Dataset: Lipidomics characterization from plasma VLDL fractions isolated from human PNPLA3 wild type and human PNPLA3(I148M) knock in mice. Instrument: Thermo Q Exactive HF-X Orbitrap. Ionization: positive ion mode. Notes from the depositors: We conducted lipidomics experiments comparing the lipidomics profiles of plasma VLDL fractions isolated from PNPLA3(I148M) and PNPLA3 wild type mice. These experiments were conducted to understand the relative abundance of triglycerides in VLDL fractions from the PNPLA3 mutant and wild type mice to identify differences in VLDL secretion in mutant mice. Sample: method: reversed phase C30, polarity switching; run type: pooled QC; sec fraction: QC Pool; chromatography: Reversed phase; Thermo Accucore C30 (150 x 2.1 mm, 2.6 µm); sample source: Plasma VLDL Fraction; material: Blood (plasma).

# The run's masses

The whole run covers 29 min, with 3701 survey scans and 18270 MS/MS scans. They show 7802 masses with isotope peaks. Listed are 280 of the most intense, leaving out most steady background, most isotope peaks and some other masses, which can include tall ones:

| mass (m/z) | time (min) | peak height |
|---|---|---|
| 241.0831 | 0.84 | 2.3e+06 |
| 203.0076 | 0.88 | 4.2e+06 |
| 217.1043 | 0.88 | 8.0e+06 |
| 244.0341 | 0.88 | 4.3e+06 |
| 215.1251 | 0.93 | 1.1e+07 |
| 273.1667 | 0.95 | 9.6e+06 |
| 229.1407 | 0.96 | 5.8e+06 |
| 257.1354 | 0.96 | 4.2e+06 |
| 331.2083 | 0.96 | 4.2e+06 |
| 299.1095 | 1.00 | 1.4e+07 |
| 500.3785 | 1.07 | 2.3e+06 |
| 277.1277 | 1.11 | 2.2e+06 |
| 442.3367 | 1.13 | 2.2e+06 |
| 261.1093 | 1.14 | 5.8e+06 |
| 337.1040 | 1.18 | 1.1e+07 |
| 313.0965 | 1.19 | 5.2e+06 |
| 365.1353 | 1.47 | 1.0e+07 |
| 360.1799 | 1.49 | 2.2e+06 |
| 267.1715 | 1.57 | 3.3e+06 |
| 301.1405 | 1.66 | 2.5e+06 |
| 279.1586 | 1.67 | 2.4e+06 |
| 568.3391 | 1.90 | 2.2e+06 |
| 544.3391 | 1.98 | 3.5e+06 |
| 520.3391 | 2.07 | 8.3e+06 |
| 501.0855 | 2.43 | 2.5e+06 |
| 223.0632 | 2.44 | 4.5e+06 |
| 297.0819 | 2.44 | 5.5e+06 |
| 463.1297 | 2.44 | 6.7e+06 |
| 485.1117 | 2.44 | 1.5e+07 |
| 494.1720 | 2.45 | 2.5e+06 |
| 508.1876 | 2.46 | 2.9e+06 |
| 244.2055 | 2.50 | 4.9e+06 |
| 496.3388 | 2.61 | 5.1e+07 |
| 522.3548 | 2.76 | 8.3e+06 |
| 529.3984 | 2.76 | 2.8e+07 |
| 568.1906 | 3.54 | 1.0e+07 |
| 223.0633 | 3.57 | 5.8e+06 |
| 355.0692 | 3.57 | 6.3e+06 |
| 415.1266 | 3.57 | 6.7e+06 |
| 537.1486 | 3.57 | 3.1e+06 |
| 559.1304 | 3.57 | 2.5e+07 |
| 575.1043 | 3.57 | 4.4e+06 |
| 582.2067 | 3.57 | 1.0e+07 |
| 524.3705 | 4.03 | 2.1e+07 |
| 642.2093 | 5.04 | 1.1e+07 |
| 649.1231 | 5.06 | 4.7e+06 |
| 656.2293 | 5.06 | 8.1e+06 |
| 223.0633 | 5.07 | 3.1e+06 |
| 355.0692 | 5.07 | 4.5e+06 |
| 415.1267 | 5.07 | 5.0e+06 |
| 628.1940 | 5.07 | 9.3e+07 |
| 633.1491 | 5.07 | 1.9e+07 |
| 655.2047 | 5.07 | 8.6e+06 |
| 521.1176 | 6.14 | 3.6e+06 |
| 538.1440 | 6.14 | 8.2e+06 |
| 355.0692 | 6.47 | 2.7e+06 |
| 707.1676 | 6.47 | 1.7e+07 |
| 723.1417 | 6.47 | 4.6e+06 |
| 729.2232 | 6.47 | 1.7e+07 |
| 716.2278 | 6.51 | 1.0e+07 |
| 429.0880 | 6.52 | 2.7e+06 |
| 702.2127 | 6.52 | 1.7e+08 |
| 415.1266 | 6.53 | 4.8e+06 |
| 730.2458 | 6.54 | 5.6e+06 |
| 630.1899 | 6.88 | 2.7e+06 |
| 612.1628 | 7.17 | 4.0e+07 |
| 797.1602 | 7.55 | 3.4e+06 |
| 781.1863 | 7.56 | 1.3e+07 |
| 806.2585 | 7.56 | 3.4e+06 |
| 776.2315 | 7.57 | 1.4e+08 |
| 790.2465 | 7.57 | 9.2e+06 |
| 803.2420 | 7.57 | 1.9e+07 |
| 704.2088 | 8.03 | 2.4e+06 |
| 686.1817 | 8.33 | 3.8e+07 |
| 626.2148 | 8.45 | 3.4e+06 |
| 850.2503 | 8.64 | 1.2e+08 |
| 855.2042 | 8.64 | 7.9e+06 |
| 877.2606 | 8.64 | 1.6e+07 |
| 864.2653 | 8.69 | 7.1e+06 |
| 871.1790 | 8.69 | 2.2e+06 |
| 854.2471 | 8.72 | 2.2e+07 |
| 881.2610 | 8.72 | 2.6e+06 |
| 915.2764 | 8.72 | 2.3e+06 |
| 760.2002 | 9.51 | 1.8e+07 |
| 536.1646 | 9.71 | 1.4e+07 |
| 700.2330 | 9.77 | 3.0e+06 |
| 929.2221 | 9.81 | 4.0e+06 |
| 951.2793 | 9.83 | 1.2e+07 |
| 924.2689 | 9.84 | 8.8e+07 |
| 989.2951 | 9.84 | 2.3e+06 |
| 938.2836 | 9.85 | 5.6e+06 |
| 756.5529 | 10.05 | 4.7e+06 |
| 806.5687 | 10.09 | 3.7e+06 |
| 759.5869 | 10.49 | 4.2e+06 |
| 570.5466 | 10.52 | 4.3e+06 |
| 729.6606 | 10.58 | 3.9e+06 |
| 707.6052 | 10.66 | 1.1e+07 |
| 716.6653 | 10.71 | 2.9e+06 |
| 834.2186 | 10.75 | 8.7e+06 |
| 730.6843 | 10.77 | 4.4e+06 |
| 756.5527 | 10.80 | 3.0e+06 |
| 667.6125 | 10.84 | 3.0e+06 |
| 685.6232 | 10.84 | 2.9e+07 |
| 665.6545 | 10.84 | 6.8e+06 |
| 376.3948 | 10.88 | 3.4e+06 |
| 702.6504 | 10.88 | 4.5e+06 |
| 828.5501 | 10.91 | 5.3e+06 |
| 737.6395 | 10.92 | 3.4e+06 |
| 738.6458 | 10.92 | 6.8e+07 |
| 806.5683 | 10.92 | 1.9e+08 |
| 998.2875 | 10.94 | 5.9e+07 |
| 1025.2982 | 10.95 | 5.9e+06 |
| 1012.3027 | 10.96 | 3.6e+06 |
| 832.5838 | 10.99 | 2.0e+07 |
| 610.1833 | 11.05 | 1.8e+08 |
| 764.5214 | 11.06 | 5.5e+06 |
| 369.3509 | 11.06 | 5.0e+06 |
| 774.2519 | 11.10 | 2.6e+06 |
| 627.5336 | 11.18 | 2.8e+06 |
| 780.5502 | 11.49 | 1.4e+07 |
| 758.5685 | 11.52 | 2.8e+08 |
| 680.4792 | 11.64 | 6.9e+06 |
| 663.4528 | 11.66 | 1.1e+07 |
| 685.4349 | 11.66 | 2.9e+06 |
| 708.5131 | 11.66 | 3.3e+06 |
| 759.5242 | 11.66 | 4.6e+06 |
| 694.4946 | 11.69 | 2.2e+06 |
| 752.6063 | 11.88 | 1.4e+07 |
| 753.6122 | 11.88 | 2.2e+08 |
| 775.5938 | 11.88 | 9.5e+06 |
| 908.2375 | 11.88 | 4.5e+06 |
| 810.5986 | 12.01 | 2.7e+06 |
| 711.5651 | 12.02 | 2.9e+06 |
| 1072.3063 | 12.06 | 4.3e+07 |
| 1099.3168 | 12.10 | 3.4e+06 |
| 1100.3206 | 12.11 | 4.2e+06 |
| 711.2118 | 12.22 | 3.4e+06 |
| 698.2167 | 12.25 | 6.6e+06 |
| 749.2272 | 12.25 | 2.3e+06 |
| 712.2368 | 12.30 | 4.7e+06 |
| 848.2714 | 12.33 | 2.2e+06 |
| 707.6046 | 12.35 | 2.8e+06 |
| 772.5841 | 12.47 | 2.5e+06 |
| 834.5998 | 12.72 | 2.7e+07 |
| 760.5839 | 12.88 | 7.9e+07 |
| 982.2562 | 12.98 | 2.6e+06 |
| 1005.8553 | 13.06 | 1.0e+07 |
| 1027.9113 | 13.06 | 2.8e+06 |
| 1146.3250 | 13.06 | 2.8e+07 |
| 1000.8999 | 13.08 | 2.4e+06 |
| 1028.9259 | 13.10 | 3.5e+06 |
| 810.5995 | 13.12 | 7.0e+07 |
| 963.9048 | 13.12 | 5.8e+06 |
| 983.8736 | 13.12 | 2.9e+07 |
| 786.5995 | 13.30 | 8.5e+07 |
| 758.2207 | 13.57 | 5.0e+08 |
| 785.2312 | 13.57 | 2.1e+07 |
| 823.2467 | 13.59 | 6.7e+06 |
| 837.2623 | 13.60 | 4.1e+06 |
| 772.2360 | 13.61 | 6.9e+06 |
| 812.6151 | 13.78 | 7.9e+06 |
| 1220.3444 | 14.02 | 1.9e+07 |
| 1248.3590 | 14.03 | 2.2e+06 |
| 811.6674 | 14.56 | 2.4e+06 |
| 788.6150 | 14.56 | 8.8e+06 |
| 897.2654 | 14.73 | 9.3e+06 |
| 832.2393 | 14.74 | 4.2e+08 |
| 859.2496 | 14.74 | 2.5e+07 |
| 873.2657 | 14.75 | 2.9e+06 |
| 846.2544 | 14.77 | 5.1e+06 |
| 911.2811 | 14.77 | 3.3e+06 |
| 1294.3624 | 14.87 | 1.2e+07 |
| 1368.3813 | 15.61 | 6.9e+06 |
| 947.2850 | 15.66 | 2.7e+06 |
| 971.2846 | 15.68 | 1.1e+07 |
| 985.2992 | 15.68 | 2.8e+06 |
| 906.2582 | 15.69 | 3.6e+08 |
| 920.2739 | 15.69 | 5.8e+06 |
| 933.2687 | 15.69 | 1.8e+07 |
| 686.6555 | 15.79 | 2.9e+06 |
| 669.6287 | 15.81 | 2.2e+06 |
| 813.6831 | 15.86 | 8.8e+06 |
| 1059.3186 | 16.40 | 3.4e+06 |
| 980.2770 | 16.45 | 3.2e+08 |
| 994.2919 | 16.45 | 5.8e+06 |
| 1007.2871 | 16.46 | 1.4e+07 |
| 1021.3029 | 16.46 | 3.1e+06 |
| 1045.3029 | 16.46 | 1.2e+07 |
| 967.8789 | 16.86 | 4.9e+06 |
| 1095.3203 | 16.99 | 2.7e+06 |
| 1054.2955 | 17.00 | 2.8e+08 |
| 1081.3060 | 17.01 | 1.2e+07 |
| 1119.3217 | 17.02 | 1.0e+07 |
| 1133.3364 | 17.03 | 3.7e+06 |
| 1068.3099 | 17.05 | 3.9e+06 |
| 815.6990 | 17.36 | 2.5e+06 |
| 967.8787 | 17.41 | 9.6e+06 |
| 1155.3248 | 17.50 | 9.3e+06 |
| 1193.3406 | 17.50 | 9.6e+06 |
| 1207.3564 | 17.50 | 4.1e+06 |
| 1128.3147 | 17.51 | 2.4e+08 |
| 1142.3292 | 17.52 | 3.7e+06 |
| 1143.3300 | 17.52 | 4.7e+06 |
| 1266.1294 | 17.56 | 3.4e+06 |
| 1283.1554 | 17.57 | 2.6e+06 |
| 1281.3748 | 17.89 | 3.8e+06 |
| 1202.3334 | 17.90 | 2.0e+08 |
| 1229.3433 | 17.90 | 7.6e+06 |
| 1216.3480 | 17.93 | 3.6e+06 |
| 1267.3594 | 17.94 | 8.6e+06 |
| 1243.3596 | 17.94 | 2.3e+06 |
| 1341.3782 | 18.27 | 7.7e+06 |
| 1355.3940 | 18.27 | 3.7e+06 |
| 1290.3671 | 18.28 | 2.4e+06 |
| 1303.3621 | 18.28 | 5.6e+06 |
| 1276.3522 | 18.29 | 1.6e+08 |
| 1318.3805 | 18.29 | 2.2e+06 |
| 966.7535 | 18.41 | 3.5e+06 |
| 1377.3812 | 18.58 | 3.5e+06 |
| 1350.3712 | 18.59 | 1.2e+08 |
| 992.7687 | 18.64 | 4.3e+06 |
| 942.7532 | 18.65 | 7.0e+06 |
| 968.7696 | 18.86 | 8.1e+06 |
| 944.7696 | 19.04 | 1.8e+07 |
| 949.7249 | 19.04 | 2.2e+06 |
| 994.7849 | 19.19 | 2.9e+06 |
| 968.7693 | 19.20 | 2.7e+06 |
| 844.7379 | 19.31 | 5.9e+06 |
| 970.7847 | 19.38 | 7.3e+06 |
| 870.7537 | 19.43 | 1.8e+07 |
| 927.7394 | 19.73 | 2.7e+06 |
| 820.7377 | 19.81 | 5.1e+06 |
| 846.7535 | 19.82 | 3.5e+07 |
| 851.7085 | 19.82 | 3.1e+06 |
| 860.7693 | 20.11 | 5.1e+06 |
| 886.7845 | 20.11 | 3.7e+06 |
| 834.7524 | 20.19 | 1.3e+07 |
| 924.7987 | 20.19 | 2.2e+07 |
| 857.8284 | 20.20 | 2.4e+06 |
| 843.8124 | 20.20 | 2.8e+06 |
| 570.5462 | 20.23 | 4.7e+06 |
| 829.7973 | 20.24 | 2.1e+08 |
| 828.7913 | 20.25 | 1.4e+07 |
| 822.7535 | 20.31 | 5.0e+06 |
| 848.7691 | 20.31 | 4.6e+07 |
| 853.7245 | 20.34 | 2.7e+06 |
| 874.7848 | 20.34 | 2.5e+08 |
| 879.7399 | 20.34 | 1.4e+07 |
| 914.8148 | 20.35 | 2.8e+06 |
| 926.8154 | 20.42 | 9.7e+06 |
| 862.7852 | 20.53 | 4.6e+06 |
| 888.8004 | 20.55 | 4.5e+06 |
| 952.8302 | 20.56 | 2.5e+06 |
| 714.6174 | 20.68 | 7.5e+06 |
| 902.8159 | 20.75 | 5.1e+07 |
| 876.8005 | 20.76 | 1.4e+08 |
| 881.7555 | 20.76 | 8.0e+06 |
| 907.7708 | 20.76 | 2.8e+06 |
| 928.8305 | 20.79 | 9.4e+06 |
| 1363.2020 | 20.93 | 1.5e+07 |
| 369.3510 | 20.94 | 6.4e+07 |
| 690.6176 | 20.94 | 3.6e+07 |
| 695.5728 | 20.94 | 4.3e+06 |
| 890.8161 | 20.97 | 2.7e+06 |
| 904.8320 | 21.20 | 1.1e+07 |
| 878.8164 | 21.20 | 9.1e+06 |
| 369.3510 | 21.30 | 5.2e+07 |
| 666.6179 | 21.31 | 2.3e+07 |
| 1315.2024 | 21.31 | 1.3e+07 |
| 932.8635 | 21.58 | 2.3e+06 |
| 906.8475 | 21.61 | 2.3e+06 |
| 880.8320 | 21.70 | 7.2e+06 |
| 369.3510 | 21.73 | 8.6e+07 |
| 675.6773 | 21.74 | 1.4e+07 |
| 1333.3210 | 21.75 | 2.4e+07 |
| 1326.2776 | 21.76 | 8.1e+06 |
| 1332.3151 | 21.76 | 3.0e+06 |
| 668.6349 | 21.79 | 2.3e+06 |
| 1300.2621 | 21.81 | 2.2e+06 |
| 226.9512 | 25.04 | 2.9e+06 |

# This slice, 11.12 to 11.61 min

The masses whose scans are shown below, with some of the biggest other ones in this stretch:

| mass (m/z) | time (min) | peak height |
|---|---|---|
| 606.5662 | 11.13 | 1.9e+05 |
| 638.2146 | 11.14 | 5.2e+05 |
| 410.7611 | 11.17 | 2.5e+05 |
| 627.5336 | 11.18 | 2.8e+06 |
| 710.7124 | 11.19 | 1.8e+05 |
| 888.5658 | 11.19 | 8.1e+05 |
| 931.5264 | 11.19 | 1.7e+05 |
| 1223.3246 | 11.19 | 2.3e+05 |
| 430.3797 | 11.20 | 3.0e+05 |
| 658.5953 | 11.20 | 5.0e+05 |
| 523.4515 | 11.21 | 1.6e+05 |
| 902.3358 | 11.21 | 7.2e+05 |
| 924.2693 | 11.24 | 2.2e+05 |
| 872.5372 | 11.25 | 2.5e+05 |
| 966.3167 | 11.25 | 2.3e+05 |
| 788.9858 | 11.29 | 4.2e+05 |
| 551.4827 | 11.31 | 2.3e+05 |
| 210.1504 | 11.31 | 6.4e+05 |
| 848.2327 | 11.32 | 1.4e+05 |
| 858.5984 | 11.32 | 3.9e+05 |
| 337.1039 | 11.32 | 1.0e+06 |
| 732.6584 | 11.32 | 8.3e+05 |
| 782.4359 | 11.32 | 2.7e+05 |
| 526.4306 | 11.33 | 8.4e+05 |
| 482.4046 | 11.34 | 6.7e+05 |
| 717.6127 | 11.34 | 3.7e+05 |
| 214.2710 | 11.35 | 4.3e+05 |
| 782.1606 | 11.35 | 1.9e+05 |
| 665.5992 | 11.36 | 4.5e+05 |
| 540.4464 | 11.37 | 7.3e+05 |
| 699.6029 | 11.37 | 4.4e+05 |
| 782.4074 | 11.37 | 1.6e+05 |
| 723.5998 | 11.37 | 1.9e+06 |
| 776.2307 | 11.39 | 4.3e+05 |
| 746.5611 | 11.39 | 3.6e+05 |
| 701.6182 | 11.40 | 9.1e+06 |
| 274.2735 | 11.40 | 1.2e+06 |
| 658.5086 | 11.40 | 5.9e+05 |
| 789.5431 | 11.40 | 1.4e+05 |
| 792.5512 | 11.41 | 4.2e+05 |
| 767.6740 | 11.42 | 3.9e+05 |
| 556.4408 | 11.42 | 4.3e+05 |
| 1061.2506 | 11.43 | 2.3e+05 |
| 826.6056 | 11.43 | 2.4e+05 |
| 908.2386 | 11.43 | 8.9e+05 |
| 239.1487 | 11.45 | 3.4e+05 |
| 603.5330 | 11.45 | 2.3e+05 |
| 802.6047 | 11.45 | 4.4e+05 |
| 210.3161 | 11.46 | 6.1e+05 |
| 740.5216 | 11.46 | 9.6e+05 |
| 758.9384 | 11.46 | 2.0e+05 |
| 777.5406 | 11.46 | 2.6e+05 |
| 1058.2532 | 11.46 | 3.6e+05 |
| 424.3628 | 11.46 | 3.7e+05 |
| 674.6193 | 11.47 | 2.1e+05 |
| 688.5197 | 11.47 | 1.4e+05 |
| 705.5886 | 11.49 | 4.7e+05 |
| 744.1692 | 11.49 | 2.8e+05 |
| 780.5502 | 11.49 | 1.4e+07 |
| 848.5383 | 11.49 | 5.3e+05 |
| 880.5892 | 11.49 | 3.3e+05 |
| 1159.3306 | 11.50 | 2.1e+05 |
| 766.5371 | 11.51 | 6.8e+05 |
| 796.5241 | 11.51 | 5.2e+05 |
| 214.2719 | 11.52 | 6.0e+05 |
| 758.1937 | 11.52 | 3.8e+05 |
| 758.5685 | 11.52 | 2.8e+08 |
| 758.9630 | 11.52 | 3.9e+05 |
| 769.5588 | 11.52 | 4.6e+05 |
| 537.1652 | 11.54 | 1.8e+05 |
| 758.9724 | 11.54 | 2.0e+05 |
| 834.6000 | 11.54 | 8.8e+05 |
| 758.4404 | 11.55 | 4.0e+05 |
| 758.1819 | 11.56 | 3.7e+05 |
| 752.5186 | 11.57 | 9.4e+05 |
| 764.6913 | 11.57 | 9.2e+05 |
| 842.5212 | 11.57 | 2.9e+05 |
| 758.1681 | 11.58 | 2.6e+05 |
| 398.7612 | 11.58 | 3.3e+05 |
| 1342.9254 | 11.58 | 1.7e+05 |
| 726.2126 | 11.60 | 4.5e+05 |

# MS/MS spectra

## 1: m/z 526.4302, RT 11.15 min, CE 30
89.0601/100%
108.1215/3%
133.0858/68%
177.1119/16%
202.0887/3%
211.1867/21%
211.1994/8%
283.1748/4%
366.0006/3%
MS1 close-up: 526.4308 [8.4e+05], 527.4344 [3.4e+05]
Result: C27H60NO8+; most likely C27H56O8 as [M+NH4]+. No structure assigned. Estimated probability 0.93. Likely class: Organooxygen compounds.
Structure candidates for C27H56O8 [M+NH4]+, most likely first: 19% CCCCCCCCCCCCCOCCOCCOCCOCCOCCOCCOCCO; 10% CCCCCCCCCCCC(C)OCCOCCOCCOCCOCCOCCOCCO (in silico); 71% none of these
Peaks: 283.1748 C12H27O7+

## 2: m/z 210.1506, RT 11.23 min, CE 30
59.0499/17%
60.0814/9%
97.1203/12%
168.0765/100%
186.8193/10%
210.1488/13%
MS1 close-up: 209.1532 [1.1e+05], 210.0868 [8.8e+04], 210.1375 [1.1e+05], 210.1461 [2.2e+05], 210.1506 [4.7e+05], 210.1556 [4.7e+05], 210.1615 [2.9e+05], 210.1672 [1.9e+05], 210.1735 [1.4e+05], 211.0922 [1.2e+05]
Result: Fragments with one fitting formula: 60.0814 C3H10N+. The spectrum may be mixed.

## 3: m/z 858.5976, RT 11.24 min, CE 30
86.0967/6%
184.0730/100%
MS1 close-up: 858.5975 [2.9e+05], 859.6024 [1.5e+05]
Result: phosphatidylcholine; PC 42:8; C50H84NO8P; [M+H]+.
Peaks: 184.0730 C5H15NO4P+; 86.0967 C5H12N+

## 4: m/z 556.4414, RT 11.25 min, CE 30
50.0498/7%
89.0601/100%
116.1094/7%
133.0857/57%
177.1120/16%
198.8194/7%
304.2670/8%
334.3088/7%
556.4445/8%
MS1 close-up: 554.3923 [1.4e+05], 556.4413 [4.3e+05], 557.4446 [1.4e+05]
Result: Tentatively Octaethylene glycol monododecyl ether, CCCCCCCCCCCCOCCOCCOCCOCCOCCOCCOCCOCCO or a related isomer (C28H58O9, [M+NH4]+). Estimated probability 0.52. Likely class: Organooxygen compounds.
Structure candidates for C28H58O9 [M+NH4]+, most likely first: 40% Octaethylene glycol monododecyl ether, CCCCCCCCCCCCOCCOCCOCCOCCOCCOCCOCCOCCO; 60% none of these
Peaks: 556.4445 precursor; 177.1120 C8H17O4+; 133.0857 C6H13O3+; 89.0601 C4H9O2+

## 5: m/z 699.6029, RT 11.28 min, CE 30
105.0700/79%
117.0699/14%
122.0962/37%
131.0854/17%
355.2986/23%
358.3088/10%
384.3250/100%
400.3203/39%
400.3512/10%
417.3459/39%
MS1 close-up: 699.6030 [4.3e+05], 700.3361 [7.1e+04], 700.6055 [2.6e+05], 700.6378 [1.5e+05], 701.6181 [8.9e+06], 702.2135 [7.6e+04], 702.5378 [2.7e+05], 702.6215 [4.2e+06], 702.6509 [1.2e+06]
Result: Tentative composition C44H79N2O4+. Estimated probability 0.64.
Structure candidates for C44H78N2O4 [M+H]+, most likely first: 15% CCCCCCC(O)CC=CCCCCCCCC(=O)NCc1cccc(CNC(=O)CCCCCCCCCCC(O)CCCCCC)c1 (in silico); 85% none of these
Peaks: 400.3203 C26H42NO2+; 131.0854 C10H11+; 122.0962 C8H12N+; 117.0699 C9H9+; 105.0700 C8H9+

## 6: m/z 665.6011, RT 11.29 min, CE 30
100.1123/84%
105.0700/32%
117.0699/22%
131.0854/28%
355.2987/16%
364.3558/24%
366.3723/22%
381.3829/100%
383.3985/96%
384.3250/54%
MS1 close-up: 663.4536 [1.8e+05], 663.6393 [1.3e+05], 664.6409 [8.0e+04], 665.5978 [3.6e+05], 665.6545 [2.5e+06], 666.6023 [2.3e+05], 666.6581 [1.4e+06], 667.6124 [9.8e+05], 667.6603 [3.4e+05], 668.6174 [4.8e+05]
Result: Fragments with one fitting formula: 131.0854 C10H11+, 117.0699 C9H9+, 105.0700 C8H9+, 100.1123 C6H14N+. The spectrum may be mixed.

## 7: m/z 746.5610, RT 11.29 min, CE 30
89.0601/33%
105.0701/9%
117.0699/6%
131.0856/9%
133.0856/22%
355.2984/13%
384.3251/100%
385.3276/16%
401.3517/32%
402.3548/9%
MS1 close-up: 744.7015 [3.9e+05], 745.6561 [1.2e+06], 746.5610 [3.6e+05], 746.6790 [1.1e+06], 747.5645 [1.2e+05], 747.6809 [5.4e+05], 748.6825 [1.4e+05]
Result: Fragments with one fitting formula: 133.0856 C6H13O3+, 131.0856 C10H11+, 117.0699 C9H9+, 105.0701 C8H9+, 89.0601 C4H9O2+. Possible markers: 133.0856 (polyethylene glycol unit), 89.0601 (polyethylene glycol unit). The spectrum may be mixed.

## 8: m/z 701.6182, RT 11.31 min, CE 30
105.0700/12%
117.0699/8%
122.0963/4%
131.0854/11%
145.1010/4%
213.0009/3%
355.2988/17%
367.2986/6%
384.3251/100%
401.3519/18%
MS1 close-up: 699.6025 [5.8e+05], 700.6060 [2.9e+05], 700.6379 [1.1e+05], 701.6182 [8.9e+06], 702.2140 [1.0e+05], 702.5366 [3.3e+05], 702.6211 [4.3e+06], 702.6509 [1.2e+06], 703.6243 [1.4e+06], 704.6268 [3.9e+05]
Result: Tentative composition C44H81N2O4+.

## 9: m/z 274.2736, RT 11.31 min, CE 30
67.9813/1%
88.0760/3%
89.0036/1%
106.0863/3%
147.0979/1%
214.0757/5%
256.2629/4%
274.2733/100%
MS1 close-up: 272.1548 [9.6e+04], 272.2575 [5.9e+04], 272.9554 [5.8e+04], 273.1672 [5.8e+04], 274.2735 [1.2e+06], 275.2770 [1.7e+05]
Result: Ion formula C16H36NO2+; adduct and structure open. Estimated probability 0.99.
Peaks: 274.2733 precursor; 256.2629 C16H34NO+ loss of H2O; 106.0863 C4H12NO2+; 88.0760 C4H10NO+

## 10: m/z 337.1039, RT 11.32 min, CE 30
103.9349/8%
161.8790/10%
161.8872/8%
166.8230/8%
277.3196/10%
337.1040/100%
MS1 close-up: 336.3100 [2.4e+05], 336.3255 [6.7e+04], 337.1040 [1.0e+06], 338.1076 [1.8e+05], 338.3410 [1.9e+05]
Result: Ion formula C18H18NaO5+; adduct and structure open. This ion alone may not settle the call.

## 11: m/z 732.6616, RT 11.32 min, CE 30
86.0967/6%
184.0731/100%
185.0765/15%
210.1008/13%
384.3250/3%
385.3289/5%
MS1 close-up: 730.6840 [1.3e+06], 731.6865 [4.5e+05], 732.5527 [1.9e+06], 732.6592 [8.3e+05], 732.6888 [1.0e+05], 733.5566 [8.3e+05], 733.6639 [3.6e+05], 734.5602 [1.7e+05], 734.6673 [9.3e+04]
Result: Ranked ion formulas (unconfirmed): C43H91NO5P+, score 0.33. Fragments with one fitting formula: 86.0967 C5H12N+. The spectrum may be mixed.

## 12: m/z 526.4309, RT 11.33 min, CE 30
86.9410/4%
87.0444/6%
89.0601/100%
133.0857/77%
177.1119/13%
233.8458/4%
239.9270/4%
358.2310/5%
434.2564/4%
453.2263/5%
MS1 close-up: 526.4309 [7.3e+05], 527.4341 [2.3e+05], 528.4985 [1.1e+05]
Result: C27H60NO8+; most likely C27H56O8 as [M+NH4]+. No structure assigned. Estimated probability 0.94.
Structure candidates for C27H56O8 [M+NH4]+, most likely first: 19% CCCCCCCCCCCCCOCCOCCOCCOCCOCCOCCOCCO; 10% CCCCCCCCCCCC(C)OCCOCCOCCOCCOCCOCCOCCO (in silico); 71% none of these
Peaks: 87.0444 C4H7O2+

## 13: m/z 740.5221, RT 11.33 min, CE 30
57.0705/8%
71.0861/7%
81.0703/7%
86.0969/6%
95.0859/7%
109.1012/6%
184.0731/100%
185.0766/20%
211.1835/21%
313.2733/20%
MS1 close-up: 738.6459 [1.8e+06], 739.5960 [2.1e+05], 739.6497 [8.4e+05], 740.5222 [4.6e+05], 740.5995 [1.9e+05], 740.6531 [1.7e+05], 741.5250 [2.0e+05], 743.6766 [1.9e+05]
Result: Ion formula C41H75NO8P+; adduct and structure open. Estimated probability 1.00. Likely class: Glycerophospholipids.
Peaks: 313.2733 C19H37O3+; 184.0731 C5H15NO4P+; 109.1012 C8H13+; 95.0859 C7H11+; 86.0969 C5H12N+; 81.0703 C6H9+; 71.0861 C5H11+; 57.0705 C4H9+

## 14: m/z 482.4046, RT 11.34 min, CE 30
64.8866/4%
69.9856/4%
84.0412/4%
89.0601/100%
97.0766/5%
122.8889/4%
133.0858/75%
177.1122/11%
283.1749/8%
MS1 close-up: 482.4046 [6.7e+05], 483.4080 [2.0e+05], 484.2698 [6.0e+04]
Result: C25H56NO7+; most likely C25H52O7 as [M+NH4]+. No structure assigned. Estimated probability 0.92. Likely class: Organooxygen compounds.
Structure candidates for C25H52O7 [M+NH4]+, most likely first: 28% CCCCCCCCCCCCCOCCOCCOCCOCCOCCOCCO; 6% CCCCCCCCCCCC(C)OCCOCCOCCOCCOCCOCCO (in silico); 66% none of these
Peaks: 283.1749 C12H27O7+

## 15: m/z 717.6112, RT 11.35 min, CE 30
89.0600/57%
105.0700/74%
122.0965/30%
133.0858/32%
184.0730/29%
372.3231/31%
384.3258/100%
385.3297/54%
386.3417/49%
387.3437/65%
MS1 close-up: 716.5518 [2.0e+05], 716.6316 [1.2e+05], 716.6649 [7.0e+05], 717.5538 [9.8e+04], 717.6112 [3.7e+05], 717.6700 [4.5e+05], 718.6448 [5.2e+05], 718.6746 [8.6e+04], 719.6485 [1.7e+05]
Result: Fragments with one fitting formula: 133.0858 C6H13O3+, 122.0965 C8H12N+, 105.0700 C8H9+, 89.0600 C4H9O2+. Possible markers: 133.0858 (polyethylene glycol unit), 89.0600 (polyethylene glycol unit). The spectrum may be mixed.

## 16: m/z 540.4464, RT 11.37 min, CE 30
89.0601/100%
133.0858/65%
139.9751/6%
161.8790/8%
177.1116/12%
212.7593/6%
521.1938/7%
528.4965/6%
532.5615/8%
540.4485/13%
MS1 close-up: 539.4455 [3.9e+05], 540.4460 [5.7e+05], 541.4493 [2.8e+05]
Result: Tentative composition C28H62NO8+. The call may need more than this one scan. Estimated probability 0.75.
Structure candidates for C28H58O8 [M+NH4]+, most likely first: 14% Poly THF n7, OCCCCOCCCCOCCCCOCCCCOCCCCOCCCCOCCCCO; 86% none of these

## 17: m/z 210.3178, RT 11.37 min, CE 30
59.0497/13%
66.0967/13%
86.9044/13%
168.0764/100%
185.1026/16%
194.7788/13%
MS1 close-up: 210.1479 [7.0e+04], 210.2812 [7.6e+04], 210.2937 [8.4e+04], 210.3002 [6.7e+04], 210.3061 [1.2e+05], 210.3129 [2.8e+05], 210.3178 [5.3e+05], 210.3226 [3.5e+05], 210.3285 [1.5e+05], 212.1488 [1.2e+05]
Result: Not annotated. The spectrum may be mixed.

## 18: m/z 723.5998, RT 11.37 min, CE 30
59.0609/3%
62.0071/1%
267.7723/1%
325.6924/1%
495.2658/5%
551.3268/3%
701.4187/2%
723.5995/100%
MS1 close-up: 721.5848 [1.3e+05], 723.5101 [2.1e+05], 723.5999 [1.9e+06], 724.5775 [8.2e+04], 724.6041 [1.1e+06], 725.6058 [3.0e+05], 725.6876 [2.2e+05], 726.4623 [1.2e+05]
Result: Tentative composition C39H84N2O7P+. This ion alone may not settle the call.

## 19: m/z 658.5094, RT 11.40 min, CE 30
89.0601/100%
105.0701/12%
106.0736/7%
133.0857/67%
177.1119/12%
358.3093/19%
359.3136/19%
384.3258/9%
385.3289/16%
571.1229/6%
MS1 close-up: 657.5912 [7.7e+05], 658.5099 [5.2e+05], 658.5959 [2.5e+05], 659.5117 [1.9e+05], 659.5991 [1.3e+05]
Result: C33H72NO11+; most likely C33H68O11 as [M+NH4]+. No structure assigned. Estimated probability 0.74.
Structure candidates for C33H68O11 [M+NH4]+, most likely first: 20% C13-Alcohol-10-ethoxylate, CCCCCCCCCCCCCOCCOCCOCCOCCOCCOCCOCCOCCOCCOCCO; 80% none of these
Peaks: 177.1119 C8H17O4+; 133.0857 C6H13O3+; 105.0701 C8H9+; 89.0601 C4H9O2+

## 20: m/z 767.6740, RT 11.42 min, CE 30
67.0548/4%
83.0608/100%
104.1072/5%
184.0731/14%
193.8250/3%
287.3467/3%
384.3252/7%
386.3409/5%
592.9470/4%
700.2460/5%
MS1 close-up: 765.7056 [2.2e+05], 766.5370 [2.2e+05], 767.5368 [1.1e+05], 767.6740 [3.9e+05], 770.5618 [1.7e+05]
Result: Fragments with one fitting formula: 104.1072 C5H14NO+, 83.0608 C4H7N2+.

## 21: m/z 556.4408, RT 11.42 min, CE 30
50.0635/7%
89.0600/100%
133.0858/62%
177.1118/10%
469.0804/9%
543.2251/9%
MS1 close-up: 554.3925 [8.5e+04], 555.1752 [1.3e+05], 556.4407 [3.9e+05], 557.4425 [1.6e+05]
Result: Tentatively Octaethylene glycol monododecyl ether, CCCCCCCCCCCCOCCOCCOCCOCCOCCOCCOCCOCCO or a related isomer (C28H58O9, [M+NH4]+). Estimated probability 0.52. Likely class: Organooxygen compounds.
Structure candidates for C28H58O9 [M+NH4]+, most likely first: 41% Octaethylene glycol monododecyl ether, CCCCCCCCCCCCOCCOCCOCCOCCOCCOCCOCCOCCO; 59% none of these
Peaks: 177.1118 C8H17O4+; 133.0858 C6H13O3+; 89.0600 C4H9O2+

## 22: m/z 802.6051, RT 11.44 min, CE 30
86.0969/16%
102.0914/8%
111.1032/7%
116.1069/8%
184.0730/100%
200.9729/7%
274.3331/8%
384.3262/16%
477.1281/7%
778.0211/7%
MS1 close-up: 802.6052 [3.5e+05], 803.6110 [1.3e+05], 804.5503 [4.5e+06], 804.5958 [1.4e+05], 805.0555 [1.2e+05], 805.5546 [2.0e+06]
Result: Fragments with one fitting formula: 116.1069 C6H14NO+, 102.0914 C5H12NO+, 86.0969 C5H12N+.

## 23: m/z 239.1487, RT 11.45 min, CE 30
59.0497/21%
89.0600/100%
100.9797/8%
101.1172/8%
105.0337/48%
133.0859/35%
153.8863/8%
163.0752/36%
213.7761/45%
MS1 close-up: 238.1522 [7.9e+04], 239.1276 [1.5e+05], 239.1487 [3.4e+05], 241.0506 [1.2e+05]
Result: C10H23O6+; most likely C10H22O6 as [M+H]+. No structure assigned. Estimated probability 0.96. Likely class: Organooxygen compounds.
Peaks: 133.0859 C6H13O3+; 105.0337 C7H5O+; 89.0600 C4H9O2+; 59.0497 C3H7O+

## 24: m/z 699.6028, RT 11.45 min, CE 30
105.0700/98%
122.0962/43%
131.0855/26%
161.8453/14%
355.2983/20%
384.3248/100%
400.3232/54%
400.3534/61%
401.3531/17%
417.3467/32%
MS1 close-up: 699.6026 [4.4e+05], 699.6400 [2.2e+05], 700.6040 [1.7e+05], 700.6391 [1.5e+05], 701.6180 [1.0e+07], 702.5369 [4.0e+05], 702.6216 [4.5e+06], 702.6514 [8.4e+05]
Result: Tentative composition C44H79N2O4+. Estimated probability 0.64.
Structure candidates for C44H78N2O4 [M+H]+, most likely first: 15% CCCCCCC(O)CC=CCCCCCCCC(=O)NCc1cccc(CNC(=O)CCCCCCCCCCC(O)CCCCCC)c1 (in silico); 85% none of these
Peaks: 417.3467 C26H45N2O2+; 401.3531 C26H45N2O+; 131.0855 C10H11+; 122.0962 C8H12N+; 105.0700 C8H9+

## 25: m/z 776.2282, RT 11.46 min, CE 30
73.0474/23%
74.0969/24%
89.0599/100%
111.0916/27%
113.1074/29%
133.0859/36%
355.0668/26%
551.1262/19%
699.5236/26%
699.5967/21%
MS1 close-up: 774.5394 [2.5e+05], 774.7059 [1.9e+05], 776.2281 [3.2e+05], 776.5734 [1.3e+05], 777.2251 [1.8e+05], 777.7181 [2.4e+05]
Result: Fragments with one fitting formula: 133.0859 C6H13O3+, 113.1074 C6H13N2+, 111.0916 C6H11N2+, 89.0599 C4H9O2+, 74.0969 C4H12N+. Possible markers: 133.0859 (polyethylene glycol unit), 89.0599 (polyethylene glycol unit).

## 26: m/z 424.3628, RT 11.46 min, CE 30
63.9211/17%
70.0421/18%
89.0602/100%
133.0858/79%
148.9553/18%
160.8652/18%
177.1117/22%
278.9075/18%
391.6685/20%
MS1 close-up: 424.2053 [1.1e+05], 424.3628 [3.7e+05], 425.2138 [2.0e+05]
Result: Tentatively Laureth-5, CCCCCCCCCCCCOCCOCCOCCOCCOCCO or a related isomer (C22H46O6, [M+NH4]+). Estimated probability 0.69.
Structure candidates for C22H46O6 [M+NH4]+, most likely first: 23% Laureth-5, CCCCCCCCCCCCOCCOCCOCCOCCOCCO; 4% CCCCCCCCOCCOCCOCCOCCOCCOCCCC; 73% none of these

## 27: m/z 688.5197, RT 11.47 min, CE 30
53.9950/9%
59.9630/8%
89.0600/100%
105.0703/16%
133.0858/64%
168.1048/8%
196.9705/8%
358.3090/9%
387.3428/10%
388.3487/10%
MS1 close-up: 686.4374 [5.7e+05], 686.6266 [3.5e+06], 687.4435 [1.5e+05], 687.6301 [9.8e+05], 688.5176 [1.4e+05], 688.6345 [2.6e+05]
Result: Tentative composition C34H74NO12+. Estimated probability 0.69. The spectrum may be mixed.
Structure candidates for C34H70O12 [M+NH4]+, most likely first: 22% CCCCCCCCCCCCOCCOCCOCCOCCOCCOCCOCCOCCOCCOCCOCCO; 5% CCCCCCCOCCOCCOCCOCCOCCOCCOCCOCCOCCOCCOCCOCCCCC; 5% CCCCCCOCCOCCOCCOCCOCCOCCOCCOCCOCCOCCOCCOCCCCCC; 4% CCCCCCCCCOCCOCCOCCOCCOCCOCCOCCOCCOCCOCCOCCOCCC; 4% CCCCCCCCOCCOCCOCCOCCOCCOCCOCCOCCOCCOCCOCCOCCCC; 60% none of these
Peaks: 133.0858 C6H13O3+; 105.0703 C8H9+; 89.0600 C4H9O2+

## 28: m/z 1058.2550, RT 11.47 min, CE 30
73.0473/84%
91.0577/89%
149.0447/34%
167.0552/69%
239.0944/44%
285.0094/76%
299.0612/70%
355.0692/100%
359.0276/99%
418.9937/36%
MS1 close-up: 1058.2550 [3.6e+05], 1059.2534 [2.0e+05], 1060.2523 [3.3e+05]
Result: Fragments with one fitting formula: 149.0447 C5H9O5+.

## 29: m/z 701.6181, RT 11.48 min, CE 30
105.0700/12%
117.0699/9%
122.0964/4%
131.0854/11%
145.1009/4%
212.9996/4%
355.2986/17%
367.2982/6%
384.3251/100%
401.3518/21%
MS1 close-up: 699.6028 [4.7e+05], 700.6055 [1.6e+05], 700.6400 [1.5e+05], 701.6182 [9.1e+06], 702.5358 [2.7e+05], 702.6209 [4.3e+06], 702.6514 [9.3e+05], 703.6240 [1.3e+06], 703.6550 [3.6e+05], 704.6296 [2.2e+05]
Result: Tentative composition C44H81N2O4+.

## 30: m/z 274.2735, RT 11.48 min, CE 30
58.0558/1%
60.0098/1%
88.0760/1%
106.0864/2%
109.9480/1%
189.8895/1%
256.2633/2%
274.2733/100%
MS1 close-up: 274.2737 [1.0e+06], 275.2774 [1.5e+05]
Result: Tentatively Lauryldiethanolamine, CCCCCCCCCCCCN(CCO)CCO or a related isomer (C16H35NO2, [M+H]+). Estimated probability 0.64.
Peaks: 274.2733 precursor; 256.2633 C16H34NO+ loss of H2O; 106.0864 C4H12NO2+; 88.0760 C4H10NO+

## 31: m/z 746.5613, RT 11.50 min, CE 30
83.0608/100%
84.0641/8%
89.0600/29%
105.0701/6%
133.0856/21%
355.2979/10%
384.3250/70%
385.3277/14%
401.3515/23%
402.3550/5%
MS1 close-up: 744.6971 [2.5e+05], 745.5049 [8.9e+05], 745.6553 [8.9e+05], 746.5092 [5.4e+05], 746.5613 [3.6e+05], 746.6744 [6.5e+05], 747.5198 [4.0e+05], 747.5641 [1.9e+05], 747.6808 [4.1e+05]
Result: Tentative composition C37H80NO13+. The call may need more than this one scan. Estimated probability 0.72. The spectrum may be mixed.
Peaks: 133.0856 C6H13O3+; 105.0701 C8H9+; 89.0600 C4H9O2+

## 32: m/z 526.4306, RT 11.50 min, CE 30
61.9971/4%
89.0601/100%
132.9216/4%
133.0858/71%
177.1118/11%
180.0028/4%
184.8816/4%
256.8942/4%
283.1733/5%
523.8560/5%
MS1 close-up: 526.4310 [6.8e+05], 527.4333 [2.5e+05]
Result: Tentative composition C27H60NO8+. The call may need more than this one scan. Estimated probability 0.80.
Structure candidates for C27H56O8 [M+NH4]+, most likely first: 13% CCCCCCCCCCCCCOCCOCCOCCOCCOCCOCCOCCO; 10% CC(C)CCCCCCCCCCOCCOCCOCCOCCOCCOCCOCCO; 77% none of these

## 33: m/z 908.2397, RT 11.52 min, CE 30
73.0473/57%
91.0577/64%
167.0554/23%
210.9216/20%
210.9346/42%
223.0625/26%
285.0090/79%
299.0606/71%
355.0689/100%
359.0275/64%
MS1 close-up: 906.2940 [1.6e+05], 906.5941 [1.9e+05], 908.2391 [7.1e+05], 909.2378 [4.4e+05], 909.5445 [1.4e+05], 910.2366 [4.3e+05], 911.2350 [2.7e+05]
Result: Reads as siloxane background ion. Estimated probability 0.95.

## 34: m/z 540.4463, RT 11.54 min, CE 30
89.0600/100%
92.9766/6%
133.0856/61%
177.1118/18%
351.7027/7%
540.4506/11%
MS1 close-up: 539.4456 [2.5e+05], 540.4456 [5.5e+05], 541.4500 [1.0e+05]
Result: Tentatively CCCCCCCCCCCCCCOCCOCCOCCOCCOCCOCCOCCO or a related isomer (C28H58O8, [M+NH4]+). Estimated probability 0.52. Likely class: Organooxygen compounds.
Structure candidates for C28H58O8 [M+NH4]+, most likely first: 35% CCCCCCCCCCCCCCOCCOCCOCCOCCOCCOCCOCCO; 65% none of these

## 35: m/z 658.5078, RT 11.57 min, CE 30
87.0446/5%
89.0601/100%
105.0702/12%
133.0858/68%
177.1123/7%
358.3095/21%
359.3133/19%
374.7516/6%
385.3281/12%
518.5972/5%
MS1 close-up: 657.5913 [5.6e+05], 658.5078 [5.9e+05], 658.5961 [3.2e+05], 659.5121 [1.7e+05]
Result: C33H72NO11+; most likely C33H68O11 as [M+NH4]+. No structure assigned. Estimated probability 0.74. Likely class: Organooxygen compounds.
Structure candidates for C33H68O11 [M+NH4]+, most likely first: 11% C13-Alcohol-10-ethoxylate, CCCCCCCCCCCCCOCCOCCOCCOCCOCCOCCOCCOCCOCCOCCO; 11% CCCCCCCCCCCC(C)OCCOCCOCCOCCOCCOCCOCCOCCOCCOCCO; 5% CC(C)CCCCCCCCCCOCCOCCOCCOCCOCCOCCOCCOCCOCCOCCO; 73% none of these
Peaks: 177.1123 C8H17O4+; 133.0858 C6H13O3+; 105.0702 C8H9+; 89.0601 C4H9O2+; 87.0446 C4H7O2+

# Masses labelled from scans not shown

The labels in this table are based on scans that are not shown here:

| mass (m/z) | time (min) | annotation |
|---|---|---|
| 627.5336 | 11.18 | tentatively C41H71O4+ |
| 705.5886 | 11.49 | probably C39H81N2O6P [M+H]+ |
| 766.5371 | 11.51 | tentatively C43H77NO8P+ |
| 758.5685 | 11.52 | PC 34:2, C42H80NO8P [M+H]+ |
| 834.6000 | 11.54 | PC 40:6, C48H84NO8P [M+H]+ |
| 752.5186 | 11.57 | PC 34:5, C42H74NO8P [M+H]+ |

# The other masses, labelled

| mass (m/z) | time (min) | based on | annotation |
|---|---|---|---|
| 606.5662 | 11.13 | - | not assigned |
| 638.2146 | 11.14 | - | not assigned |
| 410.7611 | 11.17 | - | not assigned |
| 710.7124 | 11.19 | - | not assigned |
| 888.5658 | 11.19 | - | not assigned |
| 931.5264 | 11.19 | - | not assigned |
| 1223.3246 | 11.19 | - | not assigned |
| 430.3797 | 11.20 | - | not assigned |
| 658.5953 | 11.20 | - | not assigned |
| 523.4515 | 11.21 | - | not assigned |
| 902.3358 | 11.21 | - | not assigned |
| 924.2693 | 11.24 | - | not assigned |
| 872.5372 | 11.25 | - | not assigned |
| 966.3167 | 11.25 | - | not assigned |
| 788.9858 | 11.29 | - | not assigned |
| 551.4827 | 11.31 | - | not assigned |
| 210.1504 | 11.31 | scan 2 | not assigned |
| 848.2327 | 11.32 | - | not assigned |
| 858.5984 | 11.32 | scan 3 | PC 42:8, C50H84NO8P [M+H]+ |
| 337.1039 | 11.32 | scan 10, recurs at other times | probably C18H18NaO5+ (perhaps background, or a peak's tail) |
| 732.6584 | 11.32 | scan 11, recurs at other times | not assigned (perhaps background, or a peak's tail) |
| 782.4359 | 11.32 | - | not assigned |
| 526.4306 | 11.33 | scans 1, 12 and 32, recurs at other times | probably C27H56O8 [M+NH4]+ (perhaps background, or a peak's tail) |
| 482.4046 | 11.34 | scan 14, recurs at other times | probably C25H52O7 [M+NH4]+ (perhaps background, or a peak's tail) |
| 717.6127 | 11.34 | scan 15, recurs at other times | not assigned (perhaps background, or a peak's tail) |
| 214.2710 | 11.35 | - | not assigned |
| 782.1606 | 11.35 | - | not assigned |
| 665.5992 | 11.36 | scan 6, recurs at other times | not assigned (perhaps background, or a peak's tail) |
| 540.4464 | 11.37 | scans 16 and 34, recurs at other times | tentatively CCCCCCCCCCCCCCOCCOCCOCCOCCOCCOCCOCCO or an isomer, C28H58O8 [M+NH4]+, usually a lab contaminant (perhaps background, or a peak's tail) |
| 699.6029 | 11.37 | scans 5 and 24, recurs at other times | tentatively C44H79N2O4+ (perhaps background, or a peak's tail) |
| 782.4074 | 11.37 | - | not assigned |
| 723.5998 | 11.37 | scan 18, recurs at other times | tentatively C39H84N2O7P+ (perhaps background, or a peak's tail) |
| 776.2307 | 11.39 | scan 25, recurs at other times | not assigned (perhaps background, or a peak's tail) |
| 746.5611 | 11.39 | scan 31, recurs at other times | tentatively C37H80NO13+ (the spectrum may be mixed) (perhaps background, or a peak's tail) |
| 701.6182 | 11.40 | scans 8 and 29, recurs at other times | tentatively C44H81N2O4+ (perhaps background, or a peak's tail) |
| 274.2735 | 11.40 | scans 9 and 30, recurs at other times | tentatively Lauryldiethanolamine or an isomer, C16H35NO2 [M+H]+, usually a lab contaminant (perhaps background, or a peak's tail) |
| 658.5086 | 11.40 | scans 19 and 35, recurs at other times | probably C33H68O11 [M+NH4]+ (perhaps background, or a peak's tail) |
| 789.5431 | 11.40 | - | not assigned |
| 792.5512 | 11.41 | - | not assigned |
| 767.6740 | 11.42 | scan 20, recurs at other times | not assigned (perhaps background, or a peak's tail) |
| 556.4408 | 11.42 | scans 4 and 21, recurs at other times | tentatively Octaethylene glycol monododecyl ether or an isomer, C28H58O9 [M+NH4]+, usually a lab contaminant (perhaps background, or a peak's tail) |
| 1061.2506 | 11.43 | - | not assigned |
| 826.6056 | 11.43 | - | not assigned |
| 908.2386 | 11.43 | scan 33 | probably a siloxane background ion |
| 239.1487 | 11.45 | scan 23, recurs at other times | probably C10H22O6 [M+H]+ (perhaps background, or a peak's tail) |
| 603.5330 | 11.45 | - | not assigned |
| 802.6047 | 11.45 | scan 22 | not assigned |
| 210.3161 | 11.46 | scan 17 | not assigned |
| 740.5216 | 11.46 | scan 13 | C41H75NO8P+ |
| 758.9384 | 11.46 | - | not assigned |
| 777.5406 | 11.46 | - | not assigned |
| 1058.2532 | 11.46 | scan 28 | not assigned |
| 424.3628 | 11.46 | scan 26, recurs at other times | tentatively Laureth-5 or an isomer, C22H46O6 [M+NH4]+, usually a lab contaminant (perhaps background, or a peak's tail) |
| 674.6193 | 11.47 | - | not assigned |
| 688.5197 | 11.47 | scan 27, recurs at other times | tentatively C34H74NO12+ (the spectrum may be mixed) (perhaps background, or a peak's tail) |
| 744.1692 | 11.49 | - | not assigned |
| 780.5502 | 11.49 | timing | probably [M+Na]+ of the molecule that gives 758.5685 (PC 34:2) |
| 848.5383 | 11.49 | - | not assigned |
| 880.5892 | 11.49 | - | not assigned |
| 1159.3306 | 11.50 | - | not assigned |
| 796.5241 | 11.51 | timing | probably [M+K]+ of the molecule that gives 758.5685 (PC 34:2) |
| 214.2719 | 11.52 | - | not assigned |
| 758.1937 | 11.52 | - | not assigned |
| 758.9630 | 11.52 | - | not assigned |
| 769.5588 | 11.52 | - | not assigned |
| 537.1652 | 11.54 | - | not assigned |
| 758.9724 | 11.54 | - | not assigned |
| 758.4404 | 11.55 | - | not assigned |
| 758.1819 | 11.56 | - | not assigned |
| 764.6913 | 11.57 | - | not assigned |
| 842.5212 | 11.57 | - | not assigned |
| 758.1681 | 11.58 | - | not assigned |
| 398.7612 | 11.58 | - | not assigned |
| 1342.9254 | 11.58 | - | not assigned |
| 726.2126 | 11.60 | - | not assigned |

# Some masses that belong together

- At 11.52 min, 3 masses probably come from one molecule, PC 34:2 (C42H80NO8P): 758.5685 [M+H]+, 780.5502 [M+Na]+ and 796.5241 [M+K]+.